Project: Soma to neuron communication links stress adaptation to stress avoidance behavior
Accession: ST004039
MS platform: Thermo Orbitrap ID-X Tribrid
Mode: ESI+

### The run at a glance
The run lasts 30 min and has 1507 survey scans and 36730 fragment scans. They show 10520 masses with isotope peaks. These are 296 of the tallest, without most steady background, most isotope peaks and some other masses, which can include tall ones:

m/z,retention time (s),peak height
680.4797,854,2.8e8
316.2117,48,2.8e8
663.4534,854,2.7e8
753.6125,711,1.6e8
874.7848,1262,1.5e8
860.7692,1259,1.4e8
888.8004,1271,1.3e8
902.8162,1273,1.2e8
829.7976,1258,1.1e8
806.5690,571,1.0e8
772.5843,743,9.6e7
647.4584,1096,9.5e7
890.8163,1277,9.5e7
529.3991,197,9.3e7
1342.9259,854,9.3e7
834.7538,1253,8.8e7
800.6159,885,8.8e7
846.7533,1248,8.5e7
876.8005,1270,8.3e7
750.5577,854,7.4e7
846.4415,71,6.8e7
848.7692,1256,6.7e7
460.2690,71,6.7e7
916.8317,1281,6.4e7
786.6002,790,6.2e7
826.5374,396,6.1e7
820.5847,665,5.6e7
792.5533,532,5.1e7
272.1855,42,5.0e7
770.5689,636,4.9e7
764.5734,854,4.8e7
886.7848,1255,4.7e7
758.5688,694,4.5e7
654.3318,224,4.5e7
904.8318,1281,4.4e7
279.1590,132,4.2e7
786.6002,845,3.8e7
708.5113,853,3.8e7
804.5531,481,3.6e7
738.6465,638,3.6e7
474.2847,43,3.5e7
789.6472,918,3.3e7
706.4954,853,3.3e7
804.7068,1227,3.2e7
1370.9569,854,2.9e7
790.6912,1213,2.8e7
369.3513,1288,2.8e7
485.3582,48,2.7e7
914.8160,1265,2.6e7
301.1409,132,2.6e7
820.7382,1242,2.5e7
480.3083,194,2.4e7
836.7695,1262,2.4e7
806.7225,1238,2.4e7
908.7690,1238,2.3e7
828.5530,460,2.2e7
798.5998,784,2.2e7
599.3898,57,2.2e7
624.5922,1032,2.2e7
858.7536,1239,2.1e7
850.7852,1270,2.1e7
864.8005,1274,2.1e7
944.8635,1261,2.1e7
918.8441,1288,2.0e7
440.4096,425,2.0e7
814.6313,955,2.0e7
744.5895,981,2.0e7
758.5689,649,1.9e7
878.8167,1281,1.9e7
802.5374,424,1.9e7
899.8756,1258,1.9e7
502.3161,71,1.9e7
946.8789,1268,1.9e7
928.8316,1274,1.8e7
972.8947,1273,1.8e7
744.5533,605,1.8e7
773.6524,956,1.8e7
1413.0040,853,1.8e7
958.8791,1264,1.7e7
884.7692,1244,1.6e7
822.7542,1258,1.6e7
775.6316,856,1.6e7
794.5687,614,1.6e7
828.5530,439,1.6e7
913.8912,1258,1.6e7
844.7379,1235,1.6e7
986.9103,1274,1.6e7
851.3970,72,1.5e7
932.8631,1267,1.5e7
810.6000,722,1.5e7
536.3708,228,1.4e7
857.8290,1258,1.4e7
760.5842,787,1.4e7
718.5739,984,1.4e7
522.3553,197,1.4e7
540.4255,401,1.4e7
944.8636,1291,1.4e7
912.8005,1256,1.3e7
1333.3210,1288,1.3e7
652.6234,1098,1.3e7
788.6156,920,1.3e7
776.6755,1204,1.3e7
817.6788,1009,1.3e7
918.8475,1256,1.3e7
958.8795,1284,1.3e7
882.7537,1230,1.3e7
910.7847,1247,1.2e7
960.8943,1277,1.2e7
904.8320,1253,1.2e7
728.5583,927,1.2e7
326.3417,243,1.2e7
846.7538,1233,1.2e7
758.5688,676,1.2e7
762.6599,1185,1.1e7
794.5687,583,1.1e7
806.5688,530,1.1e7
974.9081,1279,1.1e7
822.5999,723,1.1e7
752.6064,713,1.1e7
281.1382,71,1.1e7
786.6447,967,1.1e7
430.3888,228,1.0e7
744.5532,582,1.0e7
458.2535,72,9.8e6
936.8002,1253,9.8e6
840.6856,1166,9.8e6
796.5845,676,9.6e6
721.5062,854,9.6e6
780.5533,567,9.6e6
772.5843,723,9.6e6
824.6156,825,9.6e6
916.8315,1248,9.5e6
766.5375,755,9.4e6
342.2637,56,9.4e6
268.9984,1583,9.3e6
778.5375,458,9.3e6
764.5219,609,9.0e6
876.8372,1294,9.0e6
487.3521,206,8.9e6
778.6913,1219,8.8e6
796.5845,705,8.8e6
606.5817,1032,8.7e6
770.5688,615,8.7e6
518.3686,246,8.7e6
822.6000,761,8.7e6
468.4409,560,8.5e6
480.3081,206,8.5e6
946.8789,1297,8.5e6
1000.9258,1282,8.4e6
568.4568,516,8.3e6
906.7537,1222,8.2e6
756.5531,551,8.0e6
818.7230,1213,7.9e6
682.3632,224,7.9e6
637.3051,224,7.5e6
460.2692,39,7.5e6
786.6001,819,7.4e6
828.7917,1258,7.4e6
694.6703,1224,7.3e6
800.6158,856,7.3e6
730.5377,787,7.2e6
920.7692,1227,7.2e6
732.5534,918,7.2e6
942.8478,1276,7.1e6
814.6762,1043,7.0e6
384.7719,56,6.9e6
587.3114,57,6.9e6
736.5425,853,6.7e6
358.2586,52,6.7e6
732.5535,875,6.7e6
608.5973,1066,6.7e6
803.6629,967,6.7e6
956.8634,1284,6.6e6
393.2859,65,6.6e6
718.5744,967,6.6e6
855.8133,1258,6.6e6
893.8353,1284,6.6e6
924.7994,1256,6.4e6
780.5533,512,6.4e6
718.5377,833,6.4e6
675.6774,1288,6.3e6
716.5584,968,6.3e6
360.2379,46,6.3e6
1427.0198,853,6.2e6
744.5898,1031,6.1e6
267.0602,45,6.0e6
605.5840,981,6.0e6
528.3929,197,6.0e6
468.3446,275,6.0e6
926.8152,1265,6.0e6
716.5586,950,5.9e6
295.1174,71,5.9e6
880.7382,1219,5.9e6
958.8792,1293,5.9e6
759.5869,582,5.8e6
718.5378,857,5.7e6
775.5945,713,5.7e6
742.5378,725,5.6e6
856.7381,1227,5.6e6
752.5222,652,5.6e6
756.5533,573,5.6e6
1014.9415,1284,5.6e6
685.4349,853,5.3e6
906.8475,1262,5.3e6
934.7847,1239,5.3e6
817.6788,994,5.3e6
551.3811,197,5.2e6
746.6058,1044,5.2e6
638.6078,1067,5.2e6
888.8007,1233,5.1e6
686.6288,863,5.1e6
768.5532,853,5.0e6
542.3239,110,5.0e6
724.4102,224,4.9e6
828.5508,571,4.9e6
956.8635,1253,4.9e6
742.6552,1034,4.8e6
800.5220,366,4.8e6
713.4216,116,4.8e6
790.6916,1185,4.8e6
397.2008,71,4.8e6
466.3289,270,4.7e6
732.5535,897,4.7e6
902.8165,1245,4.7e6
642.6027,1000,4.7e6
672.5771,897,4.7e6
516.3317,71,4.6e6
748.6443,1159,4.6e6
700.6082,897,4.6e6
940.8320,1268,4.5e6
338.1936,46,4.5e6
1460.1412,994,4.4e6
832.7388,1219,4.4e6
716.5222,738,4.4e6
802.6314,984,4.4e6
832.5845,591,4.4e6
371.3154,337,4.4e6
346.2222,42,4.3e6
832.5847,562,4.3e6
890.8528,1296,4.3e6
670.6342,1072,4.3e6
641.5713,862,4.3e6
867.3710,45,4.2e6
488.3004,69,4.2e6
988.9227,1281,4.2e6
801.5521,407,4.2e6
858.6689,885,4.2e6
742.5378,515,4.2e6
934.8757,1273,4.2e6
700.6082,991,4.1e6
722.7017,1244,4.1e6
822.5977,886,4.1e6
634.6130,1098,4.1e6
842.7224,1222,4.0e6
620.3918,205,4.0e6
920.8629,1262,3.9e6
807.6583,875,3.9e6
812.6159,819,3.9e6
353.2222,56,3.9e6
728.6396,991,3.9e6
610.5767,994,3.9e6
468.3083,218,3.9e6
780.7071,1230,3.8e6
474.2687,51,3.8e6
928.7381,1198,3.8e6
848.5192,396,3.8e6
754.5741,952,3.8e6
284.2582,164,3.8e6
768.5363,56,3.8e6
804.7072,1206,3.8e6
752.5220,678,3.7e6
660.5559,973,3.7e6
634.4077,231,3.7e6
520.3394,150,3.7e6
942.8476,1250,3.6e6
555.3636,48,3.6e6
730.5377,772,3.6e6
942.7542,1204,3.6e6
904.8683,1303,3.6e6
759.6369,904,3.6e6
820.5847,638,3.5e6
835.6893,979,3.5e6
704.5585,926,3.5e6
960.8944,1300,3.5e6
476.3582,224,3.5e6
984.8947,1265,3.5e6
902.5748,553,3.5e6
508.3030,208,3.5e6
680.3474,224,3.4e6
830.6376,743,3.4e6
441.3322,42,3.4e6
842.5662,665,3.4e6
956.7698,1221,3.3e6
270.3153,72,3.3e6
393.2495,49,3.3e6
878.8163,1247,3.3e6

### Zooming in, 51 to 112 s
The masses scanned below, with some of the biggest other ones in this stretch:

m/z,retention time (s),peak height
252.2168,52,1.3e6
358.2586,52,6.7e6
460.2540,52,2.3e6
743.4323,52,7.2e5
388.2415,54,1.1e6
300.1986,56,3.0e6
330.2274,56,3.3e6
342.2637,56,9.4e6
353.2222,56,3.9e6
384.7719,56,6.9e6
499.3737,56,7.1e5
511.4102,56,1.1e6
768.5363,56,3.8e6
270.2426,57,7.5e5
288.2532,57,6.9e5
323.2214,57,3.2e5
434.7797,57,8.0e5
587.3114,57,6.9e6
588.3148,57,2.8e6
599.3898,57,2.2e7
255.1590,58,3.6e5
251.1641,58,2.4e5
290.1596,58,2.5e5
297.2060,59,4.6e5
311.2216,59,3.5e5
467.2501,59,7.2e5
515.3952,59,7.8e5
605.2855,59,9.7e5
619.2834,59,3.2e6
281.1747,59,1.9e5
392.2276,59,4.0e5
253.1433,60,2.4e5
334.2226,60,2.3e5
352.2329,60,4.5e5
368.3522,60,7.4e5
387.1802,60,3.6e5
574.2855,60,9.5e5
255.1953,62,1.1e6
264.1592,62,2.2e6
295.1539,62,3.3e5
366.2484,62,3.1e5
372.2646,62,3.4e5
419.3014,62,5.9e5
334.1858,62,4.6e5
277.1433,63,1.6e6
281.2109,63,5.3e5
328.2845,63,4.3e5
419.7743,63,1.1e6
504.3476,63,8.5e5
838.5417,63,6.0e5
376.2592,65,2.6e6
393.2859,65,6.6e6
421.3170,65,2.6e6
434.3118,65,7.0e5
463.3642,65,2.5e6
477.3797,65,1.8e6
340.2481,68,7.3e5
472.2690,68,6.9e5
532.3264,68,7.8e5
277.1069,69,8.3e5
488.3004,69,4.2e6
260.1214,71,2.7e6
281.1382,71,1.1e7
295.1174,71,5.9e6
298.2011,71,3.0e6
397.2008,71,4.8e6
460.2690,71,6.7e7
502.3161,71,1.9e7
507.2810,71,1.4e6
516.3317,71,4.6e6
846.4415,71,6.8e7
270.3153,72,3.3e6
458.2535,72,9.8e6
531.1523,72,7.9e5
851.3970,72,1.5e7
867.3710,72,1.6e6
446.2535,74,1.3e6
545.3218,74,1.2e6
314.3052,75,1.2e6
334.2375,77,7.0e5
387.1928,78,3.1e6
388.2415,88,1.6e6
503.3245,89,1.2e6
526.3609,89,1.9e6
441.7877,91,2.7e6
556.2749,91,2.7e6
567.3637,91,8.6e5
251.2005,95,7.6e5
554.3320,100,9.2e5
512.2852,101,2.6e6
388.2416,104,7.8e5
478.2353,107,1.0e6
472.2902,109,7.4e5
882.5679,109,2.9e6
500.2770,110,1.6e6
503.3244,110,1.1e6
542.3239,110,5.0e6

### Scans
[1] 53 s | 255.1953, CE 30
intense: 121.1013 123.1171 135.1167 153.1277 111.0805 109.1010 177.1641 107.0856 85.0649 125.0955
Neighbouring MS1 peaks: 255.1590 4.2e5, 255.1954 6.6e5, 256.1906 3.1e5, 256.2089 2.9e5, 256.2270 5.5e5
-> C15H27O3+; most likely C15H26O3 as [M+H]+. No structure assigned.
Candidates for C15H26O3 [M+H]+, with the chance of each: 6-Acetoxydihydrotheaspirane, CC(=O)OC1(C)CCCC(C)(C)C12CCC(C)O2: 0.13; something else: 0.87
Fragment ions: 177.1641 C13H21+ (loss of C2H6O3); 153.1277 C10H17O+; 135.1167 C10H15+; 125.0955 C8H13O+; 123.1171 C9H15+; 121.1013 C9H13+; 111.0805 C7H11O+; 109.1010 C8H13+; 107.0856 C8H11+; 85.0649 C5H9O+

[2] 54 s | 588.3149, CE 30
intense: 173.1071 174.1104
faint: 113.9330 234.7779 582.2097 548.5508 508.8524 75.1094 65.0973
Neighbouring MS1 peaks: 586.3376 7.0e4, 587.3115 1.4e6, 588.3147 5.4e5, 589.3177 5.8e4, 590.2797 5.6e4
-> By mass alone: 173.1071 C11H13N2+. Candidate ion formulas, none certain: C26H47N5O8P+ 0.21.

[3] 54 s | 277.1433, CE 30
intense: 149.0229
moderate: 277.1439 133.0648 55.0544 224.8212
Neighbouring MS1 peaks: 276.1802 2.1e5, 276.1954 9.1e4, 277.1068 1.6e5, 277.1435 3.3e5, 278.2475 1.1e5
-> The ion is C16H21O4+.
Fragment ions: 277.1439 C16H21O4+ precursor; 149.0229 C8H5O3+; 133.0648 C9H9O+; 55.0544 C4H7+

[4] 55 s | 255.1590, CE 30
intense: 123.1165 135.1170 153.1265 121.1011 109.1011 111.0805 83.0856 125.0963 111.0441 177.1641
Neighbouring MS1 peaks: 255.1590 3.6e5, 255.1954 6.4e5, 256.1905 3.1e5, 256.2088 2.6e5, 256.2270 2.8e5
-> C14H23O4+; most likely C14H22O4 as [M+H]+. No structure assigned. The spectrum may be mixed.
Fragment ions: 177.1641 C13H21+ (loss of CH2O4); 153.1265 C10H17O+; 135.1170 C10H15+; 125.0963 C8H13O+; 123.1165 C9H15+; 121.1011 C9H13+; 111.0805 C7H11O+; 111.0441 C6H7O2+; 109.1011 C8H13+; 83.0856 C6H11+

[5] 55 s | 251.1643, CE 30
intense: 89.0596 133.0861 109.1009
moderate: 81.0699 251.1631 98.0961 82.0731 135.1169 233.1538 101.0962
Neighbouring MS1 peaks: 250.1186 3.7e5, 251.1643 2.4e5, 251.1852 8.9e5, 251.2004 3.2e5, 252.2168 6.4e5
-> C15H23O3+; most likely C15H22O3 as [M+H]+. No structure assigned.
Candidates for C15H22O3 [M+H]+, with the chance of each: 3,8-Dihydroxyfuran, CC1(C)CC2CC(C)(O)c3cocc3C(O)C2C1: 0.32; something else: 0.68
Fragment ions: 251.1631 C15H23O3+ precursor; 233.1538 C15H21O2+ (loss of H2O); 135.1169 C10H15+; 109.1009 C8H13+; 101.0962 C6H13O+; 81.0699 C6H9+

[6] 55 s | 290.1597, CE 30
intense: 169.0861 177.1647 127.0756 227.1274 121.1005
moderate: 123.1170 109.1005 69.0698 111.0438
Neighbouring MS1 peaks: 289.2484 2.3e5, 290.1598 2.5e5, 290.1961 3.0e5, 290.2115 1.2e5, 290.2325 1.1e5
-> C13H24NO6+; most likely C13H20O6 as [M+NH4]+. No structure assigned. This scan alone may not settle the call. The spectrum may be mixed.
Fragment ions: 227.1274 C12H19O4+ (loss of CH5NO2); 169.0861 C9H13O3+; 127.0756 C7H11O2+; 123.1170 C9H15+; 121.1005 C9H13+; 111.0438 C6H7O2+; 109.1005 C8H13+; 69.0698 C5H9+

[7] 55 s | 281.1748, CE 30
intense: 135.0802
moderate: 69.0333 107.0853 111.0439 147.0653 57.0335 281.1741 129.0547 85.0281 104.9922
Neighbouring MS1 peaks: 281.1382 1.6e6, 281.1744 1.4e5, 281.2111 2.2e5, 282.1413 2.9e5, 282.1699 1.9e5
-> Ion formula probably C16H25O4+. The spectrum may be mixed.
Fragment ions: 281.1741 C16H25O4+ precursor; 147.0653 C6H11O4+; 135.0802 C9H11O+; 129.0547 C6H9O3+; 111.0439 C6H7O2+; 107.0853 C8H11+; 85.0281 C4H5O2+; 69.0333 C4H5O+; 57.0335 C3H5O+

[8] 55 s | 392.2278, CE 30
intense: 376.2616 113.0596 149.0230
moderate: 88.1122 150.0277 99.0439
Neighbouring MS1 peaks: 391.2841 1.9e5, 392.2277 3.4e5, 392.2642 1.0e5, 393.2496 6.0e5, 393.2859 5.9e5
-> By mass alone: 113.0596 C6H9O2+, 99.0439 C5H7O2+, 88.1122 C5H14N+.

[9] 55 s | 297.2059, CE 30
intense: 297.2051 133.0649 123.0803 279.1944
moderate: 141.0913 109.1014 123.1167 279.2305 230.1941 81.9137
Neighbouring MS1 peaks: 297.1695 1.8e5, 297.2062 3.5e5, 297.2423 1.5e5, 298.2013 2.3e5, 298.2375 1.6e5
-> Ion formula probably C17H29O4+. The spectrum may be mixed.
Candidates for C17H28O4 [M+H]+, with the chance of each: 10-Deoxymethynolide, CCC1OC(=O)C(C)C(O)C(C)CC(C)C(=O)C=CC1C: 0.16; something else: 0.84
Fragment ions: 297.2051 C17H29O4+ precursor; 279.1944 C17H27O3+ (loss of H2O); 141.0913 C8H13O2+; 133.0649 C9H9O+; 123.1167 C9H15+; 123.0803 C8H11O+; 109.1014 C8H13+

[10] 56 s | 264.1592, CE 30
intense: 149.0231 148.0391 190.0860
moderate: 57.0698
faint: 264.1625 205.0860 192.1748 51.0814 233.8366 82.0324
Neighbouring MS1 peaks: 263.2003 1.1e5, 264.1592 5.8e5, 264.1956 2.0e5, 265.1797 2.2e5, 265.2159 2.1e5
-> C15H22NO3+; most likely C15H21NO3 as [M+H]+. No structure assigned.
Fragment ions: 190.0860 C11H12NO2+ (loss of C4H10O); 149.0231 C8H5O3+; 148.0391 C8H6NO2+; 57.0698 C4H9+

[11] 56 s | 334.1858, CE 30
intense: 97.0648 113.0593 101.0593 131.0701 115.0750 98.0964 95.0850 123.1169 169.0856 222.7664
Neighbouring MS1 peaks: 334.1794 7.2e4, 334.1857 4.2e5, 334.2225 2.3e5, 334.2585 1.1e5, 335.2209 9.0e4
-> The ion is C15H28NO7+. This scan alone may not settle the call. The spectrum may be mixed.
Fragment ions: 169.0856 C9H13O3+; 131.0701 C6H11O3+; 123.1169 C9H15+; 115.0750 C6H11O2+; 113.0593 C6H9O2+; 101.0593 C5H9O2+; 97.0648 C6H9O+; 95.0850 C7H11+

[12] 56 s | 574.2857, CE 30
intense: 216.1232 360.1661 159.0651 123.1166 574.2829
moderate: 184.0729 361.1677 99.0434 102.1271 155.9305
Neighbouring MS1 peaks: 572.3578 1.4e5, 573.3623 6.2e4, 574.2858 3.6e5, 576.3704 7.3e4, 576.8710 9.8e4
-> Ion formula probably C27H44NO12+.
Fragment ions: 574.2829 C27H44NO12+ precursor; 216.1232 C10H18NO4+; 159.0651 C7H11O4+; 123.1166 C9H15+; 102.1271 C6H16N+; 99.0434 C5H7O2+

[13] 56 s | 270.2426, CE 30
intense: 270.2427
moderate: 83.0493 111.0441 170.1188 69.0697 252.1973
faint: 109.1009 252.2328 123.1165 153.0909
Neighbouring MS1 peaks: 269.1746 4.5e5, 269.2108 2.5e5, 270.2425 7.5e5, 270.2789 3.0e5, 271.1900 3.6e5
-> The ion is C16H32NO2+.
Fragment ions: 270.2427 C16H32NO2+ precursor; 123.1165 C9H15+; 111.0441 C6H7O2+; 109.1009 C8H13+; 83.0493 C5H7O+; 69.0697 C5H9+

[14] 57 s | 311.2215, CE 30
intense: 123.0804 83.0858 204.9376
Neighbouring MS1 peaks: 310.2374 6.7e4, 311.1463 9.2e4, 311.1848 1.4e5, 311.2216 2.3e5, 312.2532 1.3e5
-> Ion formula probably C18H31O4+. This scan alone may not settle the call. The spectrum may be mixed.
Fragment ions: 123.0804 C8H11O+; 83.0858 C6H11+

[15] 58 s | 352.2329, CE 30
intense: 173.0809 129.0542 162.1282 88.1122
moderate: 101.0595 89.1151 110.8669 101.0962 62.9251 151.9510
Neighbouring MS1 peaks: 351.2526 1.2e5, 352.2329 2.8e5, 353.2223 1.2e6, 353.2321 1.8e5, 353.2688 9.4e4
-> The ion is C16H34NO7+.
Fragment ions: 173.0809 C8H13O4+; 162.1282 C11H16N+; 129.0542 C6H9O3+; 101.0962 C6H13O+; 101.0595 C5H9O2+

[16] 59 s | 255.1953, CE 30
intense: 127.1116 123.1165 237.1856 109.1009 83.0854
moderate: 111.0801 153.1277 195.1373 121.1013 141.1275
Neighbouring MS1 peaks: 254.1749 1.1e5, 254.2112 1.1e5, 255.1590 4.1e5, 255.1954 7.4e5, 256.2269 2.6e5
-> The ion is C15H27O3+.
Fragment ions: 195.1373 C12H19O2+ (loss of C3H8O); 153.1277 C10H17O+; 141.1275 C9H17O+; 127.1116 C8H15O+; 123.1165 C9H15+; 121.1013 C9H13+; 111.0801 C7H11O+; 109.1009 C8H13+; 83.0854 C6H11+

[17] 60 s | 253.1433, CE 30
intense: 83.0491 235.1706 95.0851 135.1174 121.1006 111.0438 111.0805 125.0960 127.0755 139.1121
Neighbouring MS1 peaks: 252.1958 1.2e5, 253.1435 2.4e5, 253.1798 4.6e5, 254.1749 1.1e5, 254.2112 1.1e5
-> The ion is C14H21O4+. Possibly formed in the source.
Fragment ions: 139.1121 C9H15O+; 135.1174 C10H15+; 127.0755 C7H11O2+; 125.0960 C8H13O+; 121.1006 C9H13+; 111.0805 C7H11O+; 111.0438 C6H7O2+; 95.0851 C7H11+; 83.0491 C5H7O+

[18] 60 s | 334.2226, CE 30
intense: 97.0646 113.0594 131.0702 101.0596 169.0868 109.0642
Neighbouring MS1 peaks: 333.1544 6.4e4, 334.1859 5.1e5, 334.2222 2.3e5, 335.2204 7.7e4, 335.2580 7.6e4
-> The ion is C16H32NO6+.
Fragment ions: 131.0702 C6H11O3+; 113.0594 C6H9O2+; 109.0642 C7H9O+; 101.0596 C5H9O2+; 97.0646 C6H9O+

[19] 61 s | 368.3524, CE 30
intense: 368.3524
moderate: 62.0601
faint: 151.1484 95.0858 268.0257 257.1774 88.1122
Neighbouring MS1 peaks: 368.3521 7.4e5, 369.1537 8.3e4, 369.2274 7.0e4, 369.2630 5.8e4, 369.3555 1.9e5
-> Level 3: NAE 21:1 | C23H45NO2 | [M+H]+.
Fragment ions: 368.3524 C23H46NO2+ precursor; 151.1484 C11H19+; 95.0858 C7H11+; 88.1122 C5H14N+; 62.0601 C2H8NO+

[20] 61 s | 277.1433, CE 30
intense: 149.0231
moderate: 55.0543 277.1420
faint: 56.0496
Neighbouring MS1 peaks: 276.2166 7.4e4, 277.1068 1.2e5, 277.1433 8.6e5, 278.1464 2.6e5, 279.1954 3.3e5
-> The ion is C16H21O4+.
Fragment ions: 277.1420 C16H21O4+ precursor; 149.0231 C8H5O3+; 55.0543 C4H7+

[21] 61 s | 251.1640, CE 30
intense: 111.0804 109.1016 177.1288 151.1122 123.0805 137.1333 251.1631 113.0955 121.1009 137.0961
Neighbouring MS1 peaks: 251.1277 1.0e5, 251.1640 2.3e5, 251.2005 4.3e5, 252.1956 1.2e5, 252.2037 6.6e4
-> The ion is C15H23O3+.
Fragment ions: 251.1631 C15H23O3+ precursor; 151.1122 C10H15O+; 137.0961 C9H13O+; 123.0805 C8H11O+; 121.1009 C9H13+; 113.0955 C7H13O+; 111.0804 C7H11O+; 109.1016 C8H13+

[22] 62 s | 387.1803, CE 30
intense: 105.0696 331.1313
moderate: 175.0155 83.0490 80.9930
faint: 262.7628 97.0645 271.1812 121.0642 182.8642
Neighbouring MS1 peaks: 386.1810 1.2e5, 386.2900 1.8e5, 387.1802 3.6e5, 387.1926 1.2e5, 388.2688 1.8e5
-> Ion formula probably C22H27O6+.
Fragment ions: 121.0642 C8H9O+; 105.0696 C8H9+; 97.0645 C6H9O+; 83.0490 C5H7O+

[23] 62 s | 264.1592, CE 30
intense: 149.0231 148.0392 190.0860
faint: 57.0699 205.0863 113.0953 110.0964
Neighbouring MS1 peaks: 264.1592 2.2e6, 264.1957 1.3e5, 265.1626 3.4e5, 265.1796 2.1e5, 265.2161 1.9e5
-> C15H22NO3+; most likely C15H21NO3 as [M+H]+. No structure assigned.
Fragment ions: 190.0860 C11H12NO2+ (loss of C4H10O); 149.0231 C8H5O3+; 148.0392 C8H6NO2+

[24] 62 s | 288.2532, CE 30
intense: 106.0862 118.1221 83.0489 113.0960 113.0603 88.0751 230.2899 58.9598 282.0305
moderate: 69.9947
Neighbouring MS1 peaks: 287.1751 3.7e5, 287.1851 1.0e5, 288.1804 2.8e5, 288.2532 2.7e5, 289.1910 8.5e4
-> The ion is C16H34NO3+.
Fragment ions: 118.1221 C6H16NO+; 113.0960 C7H13O+; 113.0603 C6H9O2+; 106.0862 C4H12NO2+; 88.0751 C4H10NO+; 83.0489 C5H7O+

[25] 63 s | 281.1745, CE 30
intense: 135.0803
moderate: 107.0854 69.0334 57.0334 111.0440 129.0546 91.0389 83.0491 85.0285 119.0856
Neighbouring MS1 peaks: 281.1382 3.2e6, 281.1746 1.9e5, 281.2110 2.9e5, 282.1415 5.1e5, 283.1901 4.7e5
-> Ion formula probably C16H25O4+. The spectrum may be mixed.
Fragment ions: 135.0803 C9H11O+; 129.0546 C6H9O3+; 119.0856 C9H11+; 111.0440 C6H7O2+; 107.0854 C8H11+; 91.0389 C3H7O3+; 85.0285 C4H5O2+; 83.0491 C5H7O+; 69.0334 C4H5O+; 57.0334 C3H5O+

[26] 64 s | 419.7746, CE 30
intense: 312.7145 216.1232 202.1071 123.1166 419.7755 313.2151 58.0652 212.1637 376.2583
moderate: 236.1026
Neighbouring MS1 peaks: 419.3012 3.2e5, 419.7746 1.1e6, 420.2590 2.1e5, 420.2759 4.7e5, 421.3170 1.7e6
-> Likely multiply charged ion. This ion alone may not settle the call. The spectrum may be mixed.

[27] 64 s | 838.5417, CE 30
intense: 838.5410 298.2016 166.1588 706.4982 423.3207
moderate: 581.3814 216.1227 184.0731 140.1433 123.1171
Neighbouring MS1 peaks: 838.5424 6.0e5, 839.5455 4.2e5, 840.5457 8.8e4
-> Neutral losses: C5H8O4 to 706.4982. By mass alone: 166.1588 C11H20N+, 140.1433 C9H18N+.

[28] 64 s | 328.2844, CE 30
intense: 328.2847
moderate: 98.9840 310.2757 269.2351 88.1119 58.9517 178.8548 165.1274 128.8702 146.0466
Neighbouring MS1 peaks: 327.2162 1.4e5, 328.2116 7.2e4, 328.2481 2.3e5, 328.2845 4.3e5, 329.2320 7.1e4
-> Ion formula probably C19H38NO3+. This scan alone may not settle the call.

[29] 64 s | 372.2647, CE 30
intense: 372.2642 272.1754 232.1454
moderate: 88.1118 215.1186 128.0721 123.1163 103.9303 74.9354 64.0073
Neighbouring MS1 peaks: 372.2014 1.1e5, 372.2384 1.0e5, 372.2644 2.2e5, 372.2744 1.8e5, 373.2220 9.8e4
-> By mass alone: 123.1163 C9H15+, 88.1118 C5H14N+. Candidate ion formulas, none certain: C22H34N3O2+ 0.25. The spectrum may be mixed.

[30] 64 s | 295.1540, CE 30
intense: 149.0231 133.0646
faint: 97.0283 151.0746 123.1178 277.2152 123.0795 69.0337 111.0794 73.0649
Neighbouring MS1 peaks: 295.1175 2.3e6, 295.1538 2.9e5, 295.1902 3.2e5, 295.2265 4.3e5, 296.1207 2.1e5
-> C16H23O5+; most likely C16H22O5 as [M+H]+. No structure assigned. The spectrum may be mixed.
Candidates for C16H22O5 [M+H]+, with the chance of each: Mono(2-ethyl-5-hydroxyhexyl)phthalate, CCC(CCC(C)O)COC(=O)c1ccccc1C(=O)O: 0.16; butyl 2-butylperoxycarbonylbenzoate, CCCCOOC(=O)c1ccccc1C(=O)OCCCC: 0.03; something else: 0.81
Fragment ions: 149.0231 C8H5O3+; 133.0646 C9H9O+

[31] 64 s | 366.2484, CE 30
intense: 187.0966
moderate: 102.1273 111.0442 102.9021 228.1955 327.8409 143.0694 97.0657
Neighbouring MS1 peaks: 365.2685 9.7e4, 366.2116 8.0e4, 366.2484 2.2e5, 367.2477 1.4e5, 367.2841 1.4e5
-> C17H36NO7+; most likely C17H32O7 as [M+NH4]+. No structure assigned.
Candidates for C17H32O7 [M+NH4]+, with the chance of each: CCCCOCCOCCOCCOC(=O)CCCCCC(=O)O (in silico): 0.10; something else: 0.90
Fragment ions: 228.1955 C13H26NO2+; 187.0966 C9H15O4+; 143.0694 C7H11O3+; 111.0442 C6H7O2+

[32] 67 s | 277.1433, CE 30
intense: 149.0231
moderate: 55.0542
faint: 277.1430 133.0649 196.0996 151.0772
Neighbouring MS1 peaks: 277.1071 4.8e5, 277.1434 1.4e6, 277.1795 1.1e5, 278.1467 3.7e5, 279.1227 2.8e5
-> The ion is C16H21O4+.
Fragment ions: 277.1430 C16H21O4+ precursor; 149.0231 C8H5O3+; 55.0542 C4H7+

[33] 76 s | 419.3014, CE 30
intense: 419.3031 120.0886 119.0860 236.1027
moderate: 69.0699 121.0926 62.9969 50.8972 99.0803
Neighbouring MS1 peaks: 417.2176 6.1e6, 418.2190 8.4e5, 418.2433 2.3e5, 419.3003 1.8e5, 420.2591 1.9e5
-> By mass alone: 99.0803 C6H11O+, 69.0699 C5H9+. The spectrum may be mixed.

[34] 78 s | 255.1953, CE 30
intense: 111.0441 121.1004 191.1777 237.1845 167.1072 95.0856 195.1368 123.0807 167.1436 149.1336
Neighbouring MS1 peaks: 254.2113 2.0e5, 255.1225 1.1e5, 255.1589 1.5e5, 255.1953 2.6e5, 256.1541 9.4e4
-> C15H27O3+; most likely C15H26O3 as [M+H]+. No structure assigned. The spectrum may be mixed.
Candidates for C15H26O3 [M+H]+, with the chance of each: 3-decylidene-4-hydroxy-5-methyloxolan-2-one, CCCCCCCCCC=C1C(=O)OC(C)C1O: 0.06; 5-hexyl-2-hydroxy-2-pentyluran-3-one, CCCCCCC1=CC(=O)C(O)(CCCCC)O1: 0.04; CCC(C)CCCCCCC1=CC(CO)OC1=O (in silico): 0.04; something else: 0.86
Fragment ions: 237.1845 C15H25O2+ (loss of H2O); 195.1368 C12H19O2+ (loss of C3H8O); 167.1436 C11H19O+ (loss of C4H8O2); 167.1072 C10H15O2+ (loss of C5H12O); 123.0807 C8H11O+; 121.1004 C9H13+; 111.0441 C6H7O2+; 95.0856 C7H11+

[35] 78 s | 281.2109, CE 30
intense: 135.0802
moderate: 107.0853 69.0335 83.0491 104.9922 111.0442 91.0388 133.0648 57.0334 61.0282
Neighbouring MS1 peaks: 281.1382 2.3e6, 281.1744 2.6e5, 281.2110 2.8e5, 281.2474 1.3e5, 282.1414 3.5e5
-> Ion formula probably C17H29O3+. The spectrum may be mixed.
Candidates for C17H28O3 [M+H]+, with the chance of each: Dihydropanaxacol, CCCCCCCC(O)C(O)CC#CC#CC(O)CC: 0.12; something else: 0.88
Fragment ions: 135.0802 C9H11O+; 133.0648 C9H9O+; 111.0442 C6H7O2+; 107.0853 C8H11+; 91.0388 C3H7O3+; 83.0491 C5H7O+; 69.0335 C4H5O+; 61.0282 C2H5O2+; 57.0334 C3H5O+

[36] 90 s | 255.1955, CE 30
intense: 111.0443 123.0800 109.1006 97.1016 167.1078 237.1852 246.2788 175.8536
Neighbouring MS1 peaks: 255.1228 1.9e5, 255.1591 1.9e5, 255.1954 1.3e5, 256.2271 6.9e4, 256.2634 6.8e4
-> The ion is C15H27O3+.
Candidates for C15H26O3 [M+H]+, with the chance of each: 2-(5-cycloheptylpentyl)oxirane-2-carboxylic acid, O=C(O)C1(CCCCCC2CCCCCC2)CO1: 0.06; Xylariterpenoid I, CC1=CCC2(O)CC1C2(C)CCC(O)C(C)(C)O: 0.06; something else: 0.88
Fragment ions: 237.1852 C15H25O2+ (loss of H2O); 123.0800 C8H11O+; 111.0443 C6H7O2+; 109.1006 C8H13+; 97.1016 C7H13+

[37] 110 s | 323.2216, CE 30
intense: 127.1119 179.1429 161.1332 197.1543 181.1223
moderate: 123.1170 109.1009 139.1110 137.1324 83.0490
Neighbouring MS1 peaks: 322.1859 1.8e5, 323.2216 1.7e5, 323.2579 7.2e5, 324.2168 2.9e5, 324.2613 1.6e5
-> The ion is C19H31O4+.
Fragment ions: 181.1223 C11H17O2+; 179.1429 C12H19O+; 139.1110 C9H15O+; 137.1324 C10H17+; 127.1119 C8H15O+; 123.1170 C9H15+; 109.1009 C8H13+; 83.0490 C5H7O+

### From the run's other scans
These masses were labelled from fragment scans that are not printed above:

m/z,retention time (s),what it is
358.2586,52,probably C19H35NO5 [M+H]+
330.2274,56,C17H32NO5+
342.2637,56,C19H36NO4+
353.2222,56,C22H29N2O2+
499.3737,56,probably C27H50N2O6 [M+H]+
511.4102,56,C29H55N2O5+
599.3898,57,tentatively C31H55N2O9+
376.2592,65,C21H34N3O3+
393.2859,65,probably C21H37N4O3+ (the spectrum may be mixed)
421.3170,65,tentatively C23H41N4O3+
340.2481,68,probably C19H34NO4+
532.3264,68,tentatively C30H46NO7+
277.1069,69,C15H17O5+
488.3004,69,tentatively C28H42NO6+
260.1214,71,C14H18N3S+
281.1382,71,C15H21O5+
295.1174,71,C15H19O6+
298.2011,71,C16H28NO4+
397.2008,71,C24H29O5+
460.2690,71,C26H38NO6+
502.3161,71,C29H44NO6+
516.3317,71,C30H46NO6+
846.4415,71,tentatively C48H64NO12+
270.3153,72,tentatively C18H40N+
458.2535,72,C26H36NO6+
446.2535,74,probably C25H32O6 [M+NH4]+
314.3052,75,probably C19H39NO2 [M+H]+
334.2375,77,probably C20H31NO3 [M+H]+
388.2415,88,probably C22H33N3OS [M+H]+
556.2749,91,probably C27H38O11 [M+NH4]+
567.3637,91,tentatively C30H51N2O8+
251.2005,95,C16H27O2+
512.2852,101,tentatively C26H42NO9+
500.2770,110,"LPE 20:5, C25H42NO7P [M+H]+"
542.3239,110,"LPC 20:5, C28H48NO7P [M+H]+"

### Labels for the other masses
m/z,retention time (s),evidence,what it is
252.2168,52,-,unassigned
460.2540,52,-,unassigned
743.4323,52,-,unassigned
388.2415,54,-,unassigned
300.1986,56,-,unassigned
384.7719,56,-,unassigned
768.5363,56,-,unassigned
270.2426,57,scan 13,C16H32NO2+
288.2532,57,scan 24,C16H34NO3+
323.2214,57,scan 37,C19H31O4+
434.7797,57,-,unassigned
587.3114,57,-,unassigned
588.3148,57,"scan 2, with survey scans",probably an isotope peak of 587.3114
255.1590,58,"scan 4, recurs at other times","probably C14H22O4 [M+H]+ (the spectrum may be mixed) (perhaps background, or a peak's tail)"
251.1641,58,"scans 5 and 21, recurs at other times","probably C15H22O3 [M+H]+ (perhaps background, or a peak's tail)"
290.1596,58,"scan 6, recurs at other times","probably C13H20O6 [M+NH4]+ (the spectrum may be mixed) (perhaps background, or a peak's tail)"
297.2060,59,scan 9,tentatively C17H29O4+ (the spectrum may be mixed)
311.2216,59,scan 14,tentatively C18H31O4+ (the spectrum may be mixed)
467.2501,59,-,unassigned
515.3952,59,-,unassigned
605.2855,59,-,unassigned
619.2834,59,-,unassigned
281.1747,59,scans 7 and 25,tentatively C16H25O4+ (the spectrum may be mixed)
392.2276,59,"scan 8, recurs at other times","unassigned (perhaps background, or a peak's tail)"
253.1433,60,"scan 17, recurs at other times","C14H21O4+ (perhaps background, or a peak's tail)"
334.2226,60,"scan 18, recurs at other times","C16H32NO6+ (perhaps background, or a peak's tail)"
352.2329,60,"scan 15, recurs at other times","C16H34NO7+ (perhaps background, or a peak's tail)"
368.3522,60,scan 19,"NAE 21:1, C23H45NO2 [M+H]+"
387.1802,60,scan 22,tentatively C22H27O6+
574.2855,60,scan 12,tentatively C27H44NO12+
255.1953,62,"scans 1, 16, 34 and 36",probably C15H26O3 [M+H]+
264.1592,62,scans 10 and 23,probably C15H21NO3 [M+H]+
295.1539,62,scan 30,probably C16H22O5 [M+H]+ (the spectrum may be mixed)
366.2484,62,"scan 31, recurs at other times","probably C17H32O7 [M+NH4]+ (perhaps background, or a peak's tail)"
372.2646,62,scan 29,unassigned
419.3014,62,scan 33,unassigned
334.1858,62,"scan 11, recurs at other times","probably C15H28NO7+ (the spectrum may be mixed) (perhaps background, or a peak's tail)"
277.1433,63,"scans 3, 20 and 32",C16H21O4+
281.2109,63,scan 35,tentatively C17H29O3+ (the spectrum may be mixed)
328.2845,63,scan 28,tentatively C19H38NO3+
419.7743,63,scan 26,probably a multiply charged ion
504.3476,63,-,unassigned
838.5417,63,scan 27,unassigned
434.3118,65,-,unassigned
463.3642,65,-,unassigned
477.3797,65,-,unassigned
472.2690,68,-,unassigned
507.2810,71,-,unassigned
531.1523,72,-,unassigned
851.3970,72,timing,probably [M+Na]+ of the molecule that gives 846.4415 (tentatively C48H60O12)
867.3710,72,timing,probably [M+K]+ of the molecule that gives 846.4415 (tentatively C48H60O12)
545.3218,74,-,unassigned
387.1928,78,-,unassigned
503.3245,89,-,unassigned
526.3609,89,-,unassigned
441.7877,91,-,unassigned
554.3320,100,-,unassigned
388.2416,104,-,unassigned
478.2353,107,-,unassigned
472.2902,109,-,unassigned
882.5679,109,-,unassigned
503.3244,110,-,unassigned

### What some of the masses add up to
- At 71 s, 3 masses probably come from one molecule, C48H60O12: 846.4415 [M+NH4]+, 851.3970 [M+Na]+ and 867.3710 [M+K]+.